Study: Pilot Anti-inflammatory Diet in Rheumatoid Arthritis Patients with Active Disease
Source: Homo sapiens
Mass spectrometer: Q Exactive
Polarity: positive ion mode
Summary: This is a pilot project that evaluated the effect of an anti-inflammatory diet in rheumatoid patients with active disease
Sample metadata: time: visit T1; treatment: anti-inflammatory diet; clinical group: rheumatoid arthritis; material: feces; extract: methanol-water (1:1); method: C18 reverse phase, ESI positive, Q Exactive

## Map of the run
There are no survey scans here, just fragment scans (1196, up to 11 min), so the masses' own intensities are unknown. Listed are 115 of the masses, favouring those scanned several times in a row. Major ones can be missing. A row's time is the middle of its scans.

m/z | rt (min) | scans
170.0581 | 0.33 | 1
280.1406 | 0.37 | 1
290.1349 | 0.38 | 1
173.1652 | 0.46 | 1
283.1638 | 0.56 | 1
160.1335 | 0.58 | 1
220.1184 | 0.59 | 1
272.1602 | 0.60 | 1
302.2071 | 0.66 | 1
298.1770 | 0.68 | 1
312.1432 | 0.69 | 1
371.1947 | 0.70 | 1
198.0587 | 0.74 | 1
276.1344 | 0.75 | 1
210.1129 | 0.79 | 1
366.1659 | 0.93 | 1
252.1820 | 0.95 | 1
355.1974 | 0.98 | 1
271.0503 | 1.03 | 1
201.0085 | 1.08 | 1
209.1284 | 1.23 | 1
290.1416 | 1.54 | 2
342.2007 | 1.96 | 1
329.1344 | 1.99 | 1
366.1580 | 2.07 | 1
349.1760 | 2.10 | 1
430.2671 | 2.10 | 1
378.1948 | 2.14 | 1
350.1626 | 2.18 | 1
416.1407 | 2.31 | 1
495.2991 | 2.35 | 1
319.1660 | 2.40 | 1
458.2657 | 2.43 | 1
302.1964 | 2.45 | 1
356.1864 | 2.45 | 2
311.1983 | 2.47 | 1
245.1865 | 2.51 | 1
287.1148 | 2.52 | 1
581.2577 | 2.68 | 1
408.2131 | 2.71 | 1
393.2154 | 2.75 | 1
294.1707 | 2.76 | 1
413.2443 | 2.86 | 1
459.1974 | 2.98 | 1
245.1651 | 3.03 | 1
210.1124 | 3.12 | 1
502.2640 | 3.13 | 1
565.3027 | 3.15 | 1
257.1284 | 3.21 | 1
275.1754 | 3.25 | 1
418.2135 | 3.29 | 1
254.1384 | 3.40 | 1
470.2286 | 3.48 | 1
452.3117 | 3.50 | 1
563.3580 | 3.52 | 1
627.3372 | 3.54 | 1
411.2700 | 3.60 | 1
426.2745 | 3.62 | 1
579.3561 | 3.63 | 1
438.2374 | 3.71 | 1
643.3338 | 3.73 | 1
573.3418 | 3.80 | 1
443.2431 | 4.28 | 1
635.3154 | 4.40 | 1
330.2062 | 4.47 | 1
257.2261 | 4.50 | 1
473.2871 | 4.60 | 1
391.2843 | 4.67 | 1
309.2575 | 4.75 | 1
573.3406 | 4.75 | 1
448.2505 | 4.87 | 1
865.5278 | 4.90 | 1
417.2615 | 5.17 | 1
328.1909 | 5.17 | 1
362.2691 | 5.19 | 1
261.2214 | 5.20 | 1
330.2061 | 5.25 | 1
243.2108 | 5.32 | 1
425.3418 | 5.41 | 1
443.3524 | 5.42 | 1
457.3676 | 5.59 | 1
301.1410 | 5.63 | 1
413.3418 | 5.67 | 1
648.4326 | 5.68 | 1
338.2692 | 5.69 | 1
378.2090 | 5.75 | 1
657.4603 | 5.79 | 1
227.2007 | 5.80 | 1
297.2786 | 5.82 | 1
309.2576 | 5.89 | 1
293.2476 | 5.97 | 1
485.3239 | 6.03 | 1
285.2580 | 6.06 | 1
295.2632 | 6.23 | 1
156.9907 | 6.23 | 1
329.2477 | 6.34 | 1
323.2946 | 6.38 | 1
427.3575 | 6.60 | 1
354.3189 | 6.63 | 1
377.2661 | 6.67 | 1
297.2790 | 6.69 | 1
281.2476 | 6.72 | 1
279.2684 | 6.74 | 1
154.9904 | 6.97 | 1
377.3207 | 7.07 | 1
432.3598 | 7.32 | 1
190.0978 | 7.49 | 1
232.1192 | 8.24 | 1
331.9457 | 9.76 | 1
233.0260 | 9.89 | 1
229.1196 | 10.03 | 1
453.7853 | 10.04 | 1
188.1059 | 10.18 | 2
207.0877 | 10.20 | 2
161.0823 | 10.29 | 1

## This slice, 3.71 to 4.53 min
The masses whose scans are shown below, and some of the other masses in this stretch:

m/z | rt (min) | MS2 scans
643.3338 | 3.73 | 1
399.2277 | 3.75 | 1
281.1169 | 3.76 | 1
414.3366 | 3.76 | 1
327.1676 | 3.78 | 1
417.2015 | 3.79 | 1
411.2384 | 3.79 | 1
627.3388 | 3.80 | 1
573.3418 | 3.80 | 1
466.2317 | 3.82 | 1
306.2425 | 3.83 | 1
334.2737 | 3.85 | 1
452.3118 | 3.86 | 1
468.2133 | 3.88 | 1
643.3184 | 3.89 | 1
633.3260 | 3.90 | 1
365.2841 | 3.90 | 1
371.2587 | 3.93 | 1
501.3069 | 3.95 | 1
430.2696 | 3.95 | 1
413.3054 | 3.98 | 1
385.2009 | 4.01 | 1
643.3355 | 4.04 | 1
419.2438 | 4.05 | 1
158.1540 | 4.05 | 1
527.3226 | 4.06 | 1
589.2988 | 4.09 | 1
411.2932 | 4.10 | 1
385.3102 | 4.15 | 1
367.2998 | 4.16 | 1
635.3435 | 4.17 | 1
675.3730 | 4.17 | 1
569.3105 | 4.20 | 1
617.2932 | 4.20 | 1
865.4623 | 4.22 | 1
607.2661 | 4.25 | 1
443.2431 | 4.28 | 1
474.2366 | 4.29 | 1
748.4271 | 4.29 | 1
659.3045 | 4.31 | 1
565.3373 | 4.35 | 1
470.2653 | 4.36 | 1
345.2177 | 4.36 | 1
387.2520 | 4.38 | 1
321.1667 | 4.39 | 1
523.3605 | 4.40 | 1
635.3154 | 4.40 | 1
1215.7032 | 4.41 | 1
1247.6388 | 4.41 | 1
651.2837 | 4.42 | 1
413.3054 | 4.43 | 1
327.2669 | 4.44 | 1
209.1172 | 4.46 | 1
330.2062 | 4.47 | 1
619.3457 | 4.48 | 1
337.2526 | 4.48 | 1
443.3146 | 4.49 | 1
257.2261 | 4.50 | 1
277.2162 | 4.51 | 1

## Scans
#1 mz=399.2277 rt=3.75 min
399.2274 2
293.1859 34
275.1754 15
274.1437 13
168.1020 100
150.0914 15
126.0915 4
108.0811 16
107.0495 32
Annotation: Ion C23H31N2O4+, likely [M+H]+ of C23H30N2O4; structure open.
Fragment ions: m/z 107.0495 C7H7O+; m/z 108.0811 C7H10N+; m/z 150.0914 C9H12NO+; m/z 168.1020 C9H14NO2+; m/z 274.1437 C16H20NO3+ (C7H11NO lost); m/z 275.1754 C16H23N2O2+ (C7H8O2 lost); m/z 293.1859 C16H25N2O3+ (C7H6O lost); m/z 399.2274 C23H31N2O4+ (precursor)

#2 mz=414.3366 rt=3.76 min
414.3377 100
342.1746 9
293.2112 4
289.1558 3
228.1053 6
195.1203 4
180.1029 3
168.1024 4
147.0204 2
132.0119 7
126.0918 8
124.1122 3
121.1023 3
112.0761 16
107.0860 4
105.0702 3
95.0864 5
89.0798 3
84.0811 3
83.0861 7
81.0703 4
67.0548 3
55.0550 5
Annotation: Best ion formula, uncertain: C27H44NO2+.
Fragment ions: m/z 55.0550 C4H7+; m/z 67.0548 C5H7+; m/z 81.0703 C6H9+; m/z 83.0861 C6H11+; m/z 84.0811 C5H10N+; m/z 95.0864 C7H11+; m/z 105.0702 C8H9+; m/z 107.0860 C8H11+; m/z 112.0761 C6H10NO+; m/z 121.1023 C9H13+; m/z 124.1122 C8H14N+; m/z 126.0918 C7H12NO+; m/z 168.1024 C9H14NO2+; m/z 180.1029 C10H14NO2+; m/z 414.3377 C27H44NO2+ (precursor)
Ranked candidates for C27H43NO2 [M+H]+: CC(C)CCCC(C)C1CCC2C3CC(=O)C4=CC(=NO)CCC4(C)C3CCC12C, p=0.20; CC(C)CCC1OC2CC3C4CCC5=CC(=O)C(N)CC5(C)C4CCC3(C)C2C1C, p=0.16; CC(C)CCCC(C)C1CCC2C3CC(=O)C4=CNC(=O)CCC4(C)C3CCC12C, p=0.08; CC(C)CCC1OC2CC3C4CCC5=CC(=O)CC(N)C5(C)C4CCC3(C)C2C1C, p=0.06; not listed, p=0.50

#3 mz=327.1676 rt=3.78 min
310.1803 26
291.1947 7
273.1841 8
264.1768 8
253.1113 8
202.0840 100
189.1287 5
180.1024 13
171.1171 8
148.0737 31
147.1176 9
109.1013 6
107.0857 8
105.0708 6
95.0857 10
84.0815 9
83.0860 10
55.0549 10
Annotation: Small ions: 171.1171 C13H15+, 147.1176 C11H15+, 109.1013 C8H13+, 107.0857 C8H11+, 105.0708 C8H9+, 95.0857 C7H11+, 84.0815 C5H10N+, 83.0860 C6H11+, 55.0549 C4H7+.

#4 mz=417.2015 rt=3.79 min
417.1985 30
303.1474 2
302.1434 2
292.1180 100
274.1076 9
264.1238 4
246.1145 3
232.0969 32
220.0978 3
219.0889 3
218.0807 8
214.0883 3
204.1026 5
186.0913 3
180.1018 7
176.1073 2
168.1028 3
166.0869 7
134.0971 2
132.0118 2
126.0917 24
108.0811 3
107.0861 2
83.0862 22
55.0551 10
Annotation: Tentative formulas, best first: C22H29N2O6+, score 0.51. If right, neutral C22H28N2O6, [M+H]+. If C22H29N2O6+: assigned product ions: 292.1180 C15H18NO5+, 274.1076 C15H16NO4+, 264.1238 C14H18NO4+, 232.0969 C13H14NO3+, 204.1026 C12H14NO2+, 180.1018 C10H14NO2+, 166.0869 C9H12NO2+, 126.0917 C7H12NO+, 83.0862 C6H11+, 55.0551 C4H7+.

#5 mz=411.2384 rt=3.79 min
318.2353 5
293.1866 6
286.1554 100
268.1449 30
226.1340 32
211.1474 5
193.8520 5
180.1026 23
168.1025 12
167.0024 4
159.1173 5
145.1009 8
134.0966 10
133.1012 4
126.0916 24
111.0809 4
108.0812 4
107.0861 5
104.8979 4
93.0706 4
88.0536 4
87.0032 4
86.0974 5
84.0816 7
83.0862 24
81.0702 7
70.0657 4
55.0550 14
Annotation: Small ions: 159.1173 C12H15+, 134.0966 C9H12N+, 126.0916 C7H12NO+, 84.0816 C5H10N+, 83.0862 C6H11+, 81.0702 C6H9+, 55.0550 C4H7+.

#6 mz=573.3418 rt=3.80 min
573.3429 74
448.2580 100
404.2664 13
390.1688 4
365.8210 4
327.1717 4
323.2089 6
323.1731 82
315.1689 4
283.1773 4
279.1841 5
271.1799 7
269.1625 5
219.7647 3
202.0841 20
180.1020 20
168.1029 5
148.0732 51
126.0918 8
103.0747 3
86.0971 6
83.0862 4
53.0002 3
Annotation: Small ions: 168.1029 C9H14NO2+, 126.0918 C7H12NO+, 86.0971 C5H12N+.

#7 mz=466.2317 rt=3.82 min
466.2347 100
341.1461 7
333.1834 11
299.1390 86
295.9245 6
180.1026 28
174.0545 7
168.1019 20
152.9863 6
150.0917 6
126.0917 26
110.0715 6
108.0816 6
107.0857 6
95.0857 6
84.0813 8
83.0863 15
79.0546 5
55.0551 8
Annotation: Small ions: 150.0917 C9H12NO+, 126.0917 C7H12NO+, 110.0715 C5H8N3+, 108.0816 C7H10N+, 107.0857 C8H11+, 95.0857 C7H11+, 84.0813 C5H10N+, 83.0863 C6H11+, 79.0546 C6H7+.

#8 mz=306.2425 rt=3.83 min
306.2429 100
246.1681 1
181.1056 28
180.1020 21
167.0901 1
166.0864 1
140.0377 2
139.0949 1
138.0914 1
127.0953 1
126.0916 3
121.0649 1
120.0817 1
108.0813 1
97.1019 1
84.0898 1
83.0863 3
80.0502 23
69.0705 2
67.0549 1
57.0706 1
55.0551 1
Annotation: The ion is C19H32NO2+.
Fragment ions: m/z 55.0551 C4H7+; m/z 69.0705 C5H9+; m/z 80.0502 C5H6N+; m/z 83.0863 C6H11+; m/z 126.0916 C7H12NO+ (C12H20O lost); m/z 138.0914 C8H12NO+ (C11H20O lost); m/z 166.0864 C9H12NO2+ (C10H20 lost); m/z 180.1020 C10H14NO2+ (C9H18 lost); m/z 306.2429 C19H32NO2+ (precursor)
Ranked candidates for C19H32NO2 [M]+: 14-pyridin-1-ium-1-yltetradecanoic acid, O=C(O)CCCCCCCCCCCCC[n+]1ccccc1, p=0.27; not listed, p=0.73

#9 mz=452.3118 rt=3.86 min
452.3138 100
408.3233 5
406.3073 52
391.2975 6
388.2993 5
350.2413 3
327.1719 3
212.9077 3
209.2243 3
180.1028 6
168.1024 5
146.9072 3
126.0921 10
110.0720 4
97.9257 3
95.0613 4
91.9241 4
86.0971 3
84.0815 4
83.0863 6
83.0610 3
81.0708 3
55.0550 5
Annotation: Best ion formula, uncertain: C24H42N3O5+.
Fragment ions: m/z 55.0550 C4H7+; m/z 81.0708 C6H9+; m/z 83.0610 C4H7N2+; m/z 83.0863 C6H11+; m/z 84.0815 C5H10N+; m/z 86.0971 C5H12N+; m/z 95.0613 C5H7N2+; m/z 110.0720 C5H8N3+; m/z 126.0921 C7H12NO+; m/z 168.1024 C9H14NO2+; m/z 180.1028 C10H14NO2+; m/z 391.2975 C23H39N2O3+ (CH3NO2 lost); m/z 406.3073 C23H40N3O3+ (CH2O2 lost); m/z 408.3233 C23H42N3O3+ (CO2 lost); m/z 452.3138 C24H42N3O5+ (precursor)

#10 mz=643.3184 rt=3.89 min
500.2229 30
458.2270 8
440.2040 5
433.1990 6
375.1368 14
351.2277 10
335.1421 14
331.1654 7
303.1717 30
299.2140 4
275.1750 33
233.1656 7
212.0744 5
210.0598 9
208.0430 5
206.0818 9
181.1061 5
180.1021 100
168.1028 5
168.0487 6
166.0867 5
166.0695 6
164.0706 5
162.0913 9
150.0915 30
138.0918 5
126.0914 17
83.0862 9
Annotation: Ion C33H47N4O7S+, likely [M+H]+ of C33H46N4O7S; structure open. Class: Tetrapyrroles and derivatives.
Fragment ions: m/z 83.0862 C6H11+; m/z 126.0914 C7H12NO+; m/z 138.0918 C8H12NO+; m/z 150.0915 C9H12NO+; m/z 162.0913 C10H12NO+; m/z 164.0706 C9H10NO2+; m/z 166.0695 C9H12NS+; m/z 166.0867 C9H12NO2+; m/z 168.0487 C8H10NOS+; m/z 168.1028 C9H14NO2+; m/z 180.1021 C10H14NO2+; m/z 206.0818 C11H12NO3+; m/z 208.0430 C10H10NO2S+; m/z 210.0598 C10H12NO2S+; m/z 212.0744 C10H14NO2S+; m/z 233.1656 C14H21N2O+; m/z 299.2140 C19H27N2O+; m/z 303.1717 C17H23N2O3+; m/z 335.1421 C17H23N2O3S+; m/z 351.2277 C19H31N2O4+; m/z 375.1368 C16H25NO7S+•; m/z 500.2229 C26H34N3O5S+ (C7H13NO2 lost)

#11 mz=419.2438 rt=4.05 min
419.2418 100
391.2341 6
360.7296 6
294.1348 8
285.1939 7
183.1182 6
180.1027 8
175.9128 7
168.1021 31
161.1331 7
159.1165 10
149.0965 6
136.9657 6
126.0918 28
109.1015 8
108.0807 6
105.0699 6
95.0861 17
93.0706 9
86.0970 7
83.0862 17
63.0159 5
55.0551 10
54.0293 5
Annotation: Small ions: 161.1331 C12H17+, 149.0965 C10H13O+, 126.0918 C7H12NO+, 109.1015 C8H13+, 108.0807 C7H10N+, 105.0699 C8H9+, 95.0861 C7H11+, 93.0706 C7H9+, 86.0970 C5H12N+, 83.0862 C6H11+, 55.0551 C4H7+.

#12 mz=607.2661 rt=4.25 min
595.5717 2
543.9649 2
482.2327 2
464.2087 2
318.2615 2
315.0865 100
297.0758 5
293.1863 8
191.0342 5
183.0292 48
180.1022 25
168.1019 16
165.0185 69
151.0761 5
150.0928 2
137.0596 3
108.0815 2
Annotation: Tentative formulas, best first: C33H39N2O9+, score 0.16.

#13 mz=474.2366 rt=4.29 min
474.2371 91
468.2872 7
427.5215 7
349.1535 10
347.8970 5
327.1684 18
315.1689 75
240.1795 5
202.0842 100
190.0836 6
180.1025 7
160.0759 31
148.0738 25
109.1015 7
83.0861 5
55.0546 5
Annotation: Small ions: 109.1015 C8H13+, 83.0861 C6H11+. Tentative formulas, best first: C26H33N3NaO4+, score 0.17.

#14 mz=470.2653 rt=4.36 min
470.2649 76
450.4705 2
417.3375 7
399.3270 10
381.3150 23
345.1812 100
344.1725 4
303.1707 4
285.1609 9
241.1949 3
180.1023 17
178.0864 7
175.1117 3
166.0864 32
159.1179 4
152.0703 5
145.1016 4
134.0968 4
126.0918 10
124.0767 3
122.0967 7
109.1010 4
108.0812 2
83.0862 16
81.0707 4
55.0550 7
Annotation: Small ions: 126.0918 C7H12NO+, 122.0967 C8H12N+, 83.0862 C6H11+, 55.0550 C4H7+. Tentative formulas, best first: C26H36N3O5+, score 0.32.

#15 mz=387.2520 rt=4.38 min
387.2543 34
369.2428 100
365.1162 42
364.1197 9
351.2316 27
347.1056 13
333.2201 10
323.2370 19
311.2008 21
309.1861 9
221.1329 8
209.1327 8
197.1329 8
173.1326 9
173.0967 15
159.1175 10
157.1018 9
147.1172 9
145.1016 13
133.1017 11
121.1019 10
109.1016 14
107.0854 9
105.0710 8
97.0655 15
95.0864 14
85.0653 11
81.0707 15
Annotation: Best ion formula, uncertain: C24H35O4+.
Fragment ions: m/z 81.0707 C6H9+; m/z 85.0653 C5H9O+; m/z 95.0864 C7H11+; m/z 97.0655 C6H9O+; m/z 105.0710 C8H9+; m/z 107.0854 C8H11+; m/z 109.1016 C8H13+; m/z 121.1019 C9H13+; m/z 133.1017 C10H13+; m/z 145.1016 C11H13+; m/z 147.1172 C11H15+; m/z 157.1018 C12H13+; m/z 159.1175 C12H15+; m/z 173.0967 C12H13O+; m/z 173.1326 C13H17+; m/z 197.1329 C15H17+ (C9H18O4 lost); m/z 209.1327 C16H17+ (C8H18O4 lost); m/z 309.1861 C21H25O2+; m/z 311.2008 C21H27O2+ (C3H8O2 lost); m/z 323.2370 C23H31O+ (CH2O2 + H2O lost); m/z 351.2316 C24H31O2+ (2 H2O lost); m/z 369.2428 C24H33O3+ (H2O lost); m/z 387.2543 C24H35O4+ (precursor)

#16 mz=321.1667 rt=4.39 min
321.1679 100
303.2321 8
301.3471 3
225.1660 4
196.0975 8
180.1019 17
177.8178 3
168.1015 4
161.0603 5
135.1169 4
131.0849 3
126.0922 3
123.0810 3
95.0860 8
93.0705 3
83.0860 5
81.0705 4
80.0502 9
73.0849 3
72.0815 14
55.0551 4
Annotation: Small ions: 135.1169 C10H15+, 126.0922 C7H12NO+, 123.0810 C8H11O+, 95.0860 C7H11+, 93.0705 C7H9+, 83.0860 C6H11+, 81.0705 C6H9+, 80.0502 C5H6N+, 72.0815 C4H10N+, 55.0551 C4H7+.

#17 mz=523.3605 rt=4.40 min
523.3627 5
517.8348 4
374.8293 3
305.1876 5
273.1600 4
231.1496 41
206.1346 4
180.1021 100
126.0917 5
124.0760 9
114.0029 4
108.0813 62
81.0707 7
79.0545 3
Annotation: Small ions: 124.0760 C7H10NO+, 108.0813 C7H10N+, 81.0707 C6H9+.

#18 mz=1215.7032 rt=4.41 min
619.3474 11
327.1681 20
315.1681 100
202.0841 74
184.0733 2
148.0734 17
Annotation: Best ion formula, uncertain: C66H96N8NaO12+.
Fragment ions: m/z 148.0734 C7H11NNaO+

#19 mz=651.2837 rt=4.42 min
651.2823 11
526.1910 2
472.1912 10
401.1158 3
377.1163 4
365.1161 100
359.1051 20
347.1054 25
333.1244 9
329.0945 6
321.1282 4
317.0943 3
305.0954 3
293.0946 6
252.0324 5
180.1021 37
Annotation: Tentative formulas, best first: C40H40N2NaO5+, score 0.36.

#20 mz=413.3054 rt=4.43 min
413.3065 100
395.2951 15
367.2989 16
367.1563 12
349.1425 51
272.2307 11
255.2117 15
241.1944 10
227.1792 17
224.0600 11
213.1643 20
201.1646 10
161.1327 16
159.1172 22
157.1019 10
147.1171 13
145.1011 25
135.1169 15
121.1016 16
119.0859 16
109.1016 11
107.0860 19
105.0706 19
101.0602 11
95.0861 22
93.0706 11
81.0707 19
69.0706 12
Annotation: The ion is C27H41O3+. Class: Steroids and steroid derivatives. This scan alone may not settle the call.
Fragment ions: m/z 69.0706 C5H9+; m/z 81.0707 C6H9+; m/z 93.0706 C7H9+; m/z 95.0861 C7H11+; m/z 101.0602 C5H9O2+; m/z 105.0706 C8H9+; m/z 107.0860 C8H11+; m/z 109.1016 C8H13+; m/z 119.0859 C9H11+; m/z 121.1016 C9H13+; m/z 135.1169 C10H15+; m/z 145.1011 C11H13+; m/z 147.1171 C11H15+; m/z 157.1019 C12H13+; m/z 159.1172 C12H15+; m/z 161.1327 C12H17+; m/z 201.1646 C15H21+; m/z 213.1643 C16H21+; m/z 227.1792 C17H23+ (C10H18O3 lost); m/z 255.2117 C19H27+ (C8H14O3 lost); m/z 395.2951 C27H39O2+ (H2O lost); m/z 413.3065 C27H41O3+ (precursor)

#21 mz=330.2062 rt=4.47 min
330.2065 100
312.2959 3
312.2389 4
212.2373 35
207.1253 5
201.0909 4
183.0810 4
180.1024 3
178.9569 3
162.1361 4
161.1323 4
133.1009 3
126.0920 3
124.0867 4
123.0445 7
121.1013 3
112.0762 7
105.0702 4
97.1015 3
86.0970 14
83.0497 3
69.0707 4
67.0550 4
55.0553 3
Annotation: Small ions: 161.1323 C12H17+, 126.0920 C7H12NO+, 124.0867 C6H10N3+, 123.0445 C7H7O2+, 121.1013 C9H13+, 112.0762 C6H10NO+, 105.0702 C8H9+, 97.1015 C7H13+, 86.0970 C5H12N+, 83.0497 C5H7O+, 69.0707 C5H9+, 67.0550 C5H7+.

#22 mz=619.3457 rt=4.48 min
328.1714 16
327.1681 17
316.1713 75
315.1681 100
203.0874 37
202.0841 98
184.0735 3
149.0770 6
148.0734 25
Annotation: [M+Na]+ of C33H48N4O6, probably Stercobilinogen, CCC1C(=O)NC(Cc2[nH]c(Cc3[nH]c(CC4NC(=O)C(C)C4CC)c(C)c3CCC(=O)O)c(CCC(=O)O)c2C)C1C.
Fragment ions: m/z 148.0734 C7H11NNaO+; m/z 202.0841 C10H13NNaO2+; m/z 316.1713 C22H22NO+; m/z 328.1714 C23H22NO+
Ranked candidates for C33H48N4O6 [M+Na]+: Stercobilinogen, CCC1C(=O)NC(Cc2[nH]c(Cc3[nH]c(CC4NC(=O)C(C)C4CC)c(C)c3CCC(=O)O)c(CCC(=O)O)c2C)C1C, p=0.76; not listed, p=0.24

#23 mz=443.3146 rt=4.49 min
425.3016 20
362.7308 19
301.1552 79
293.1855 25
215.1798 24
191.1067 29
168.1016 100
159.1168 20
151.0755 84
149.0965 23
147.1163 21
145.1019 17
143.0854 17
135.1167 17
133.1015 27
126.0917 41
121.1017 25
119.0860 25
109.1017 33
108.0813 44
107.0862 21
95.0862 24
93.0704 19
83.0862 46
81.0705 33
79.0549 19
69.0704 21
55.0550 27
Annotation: Best ion formula, uncertain: C28H43O4+. This scan alone may not settle the call.
Fragment ions: m/z 55.0550 C4H7+; m/z 69.0704 C5H9+; m/z 79.0549 C6H7+; m/z 81.0705 C6H9+; m/z 83.0862 C6H11+; m/z 93.0704 C7H9+; m/z 95.0862 C7H11+; m/z 107.0862 C8H11+; m/z 109.1017 C8H13+; m/z 119.0860 C9H11+; m/z 121.1017 C9H13+; m/z 133.1015 C10H13+; m/z 135.1167 C10H15+; m/z 143.0854 C11H11+; m/z 145.1019 C11H13+; m/z 149.0965 C10H13O+; m/z 151.0755 C9H11O2+; m/z 159.1168 C12H15+; m/z 191.1067 C12H15O2+; m/z 215.1798 C16H23+
Ranked candidates for C28H42O4 [M+H]+: CC(=CCCC(C)=CCCC1(C)CCc2cc(O)c(C)c(C)c2O1)CCC=C(CO)CO, p=0.17; CC(=CCCC(C)=CCCC1(C)CCc2c(C)c(O)cc(C)c2O1)CCC=C(CO)CO, p=0.12; COc1cc(C)c2c(c1)CCC(C)(CCC=C(C)CCC=C(C)CCCC(C)C(=O)O)O2, p=0.03; not listed, p=0.68

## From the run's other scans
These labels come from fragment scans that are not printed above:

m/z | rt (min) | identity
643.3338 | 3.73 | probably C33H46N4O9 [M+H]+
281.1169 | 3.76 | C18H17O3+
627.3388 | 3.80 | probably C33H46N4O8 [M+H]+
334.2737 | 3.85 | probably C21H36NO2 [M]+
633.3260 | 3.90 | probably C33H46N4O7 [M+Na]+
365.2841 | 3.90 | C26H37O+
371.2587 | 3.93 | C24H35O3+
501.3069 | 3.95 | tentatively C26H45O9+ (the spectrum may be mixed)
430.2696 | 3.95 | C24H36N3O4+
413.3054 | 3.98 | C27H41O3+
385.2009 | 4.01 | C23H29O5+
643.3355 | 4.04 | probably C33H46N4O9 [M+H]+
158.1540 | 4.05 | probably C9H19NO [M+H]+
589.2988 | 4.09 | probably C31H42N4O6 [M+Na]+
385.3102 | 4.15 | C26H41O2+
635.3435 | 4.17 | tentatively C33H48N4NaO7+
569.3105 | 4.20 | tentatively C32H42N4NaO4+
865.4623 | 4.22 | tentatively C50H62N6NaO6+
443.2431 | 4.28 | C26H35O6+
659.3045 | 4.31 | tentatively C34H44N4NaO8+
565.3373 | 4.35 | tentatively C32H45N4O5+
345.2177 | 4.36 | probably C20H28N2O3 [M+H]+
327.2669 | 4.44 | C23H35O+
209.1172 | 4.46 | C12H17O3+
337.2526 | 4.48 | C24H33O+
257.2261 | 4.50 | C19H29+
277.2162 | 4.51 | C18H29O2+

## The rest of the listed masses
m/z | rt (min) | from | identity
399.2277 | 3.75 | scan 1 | probably C23H30N2O4 [M+H]+
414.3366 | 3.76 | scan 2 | tentatively C27H44NO2+
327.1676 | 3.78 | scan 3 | no label
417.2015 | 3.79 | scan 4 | no label
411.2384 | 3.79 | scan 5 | no label
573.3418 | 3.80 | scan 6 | no label
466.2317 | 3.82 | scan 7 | no label
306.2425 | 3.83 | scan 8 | C19H32NO2+
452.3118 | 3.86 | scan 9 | tentatively C24H42N3O5+
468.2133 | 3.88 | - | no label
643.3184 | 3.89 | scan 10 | probably C33H46N4O7S [M+H]+
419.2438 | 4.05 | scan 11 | no label
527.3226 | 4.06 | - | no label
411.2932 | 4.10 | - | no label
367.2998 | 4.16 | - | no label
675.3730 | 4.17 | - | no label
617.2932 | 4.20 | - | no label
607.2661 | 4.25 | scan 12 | no label
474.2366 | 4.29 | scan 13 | no label
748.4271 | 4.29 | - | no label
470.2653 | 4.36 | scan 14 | no label
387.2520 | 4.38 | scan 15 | tentatively C24H35O4+
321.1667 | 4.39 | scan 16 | no label
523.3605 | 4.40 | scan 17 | no label
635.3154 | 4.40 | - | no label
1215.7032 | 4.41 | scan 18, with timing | probably [2M+Na]+ of the molecule that gives 619.3457 (likely Stercobilinogen)
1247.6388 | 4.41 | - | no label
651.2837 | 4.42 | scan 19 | no label
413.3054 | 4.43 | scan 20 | probably C27H41O3+
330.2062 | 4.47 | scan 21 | no label
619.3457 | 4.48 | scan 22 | likely Stercobilinogen, C33H48N4O6 [M+Na]+
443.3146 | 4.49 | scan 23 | tentatively C28H43O4+

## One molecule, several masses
- At 4.48 min, 2 masses probably come from one molecule, likely Stercobilinogen (C33H48N4O6): 619.3457 [M+Na]+ and 1215.7032 [2M+Na]+.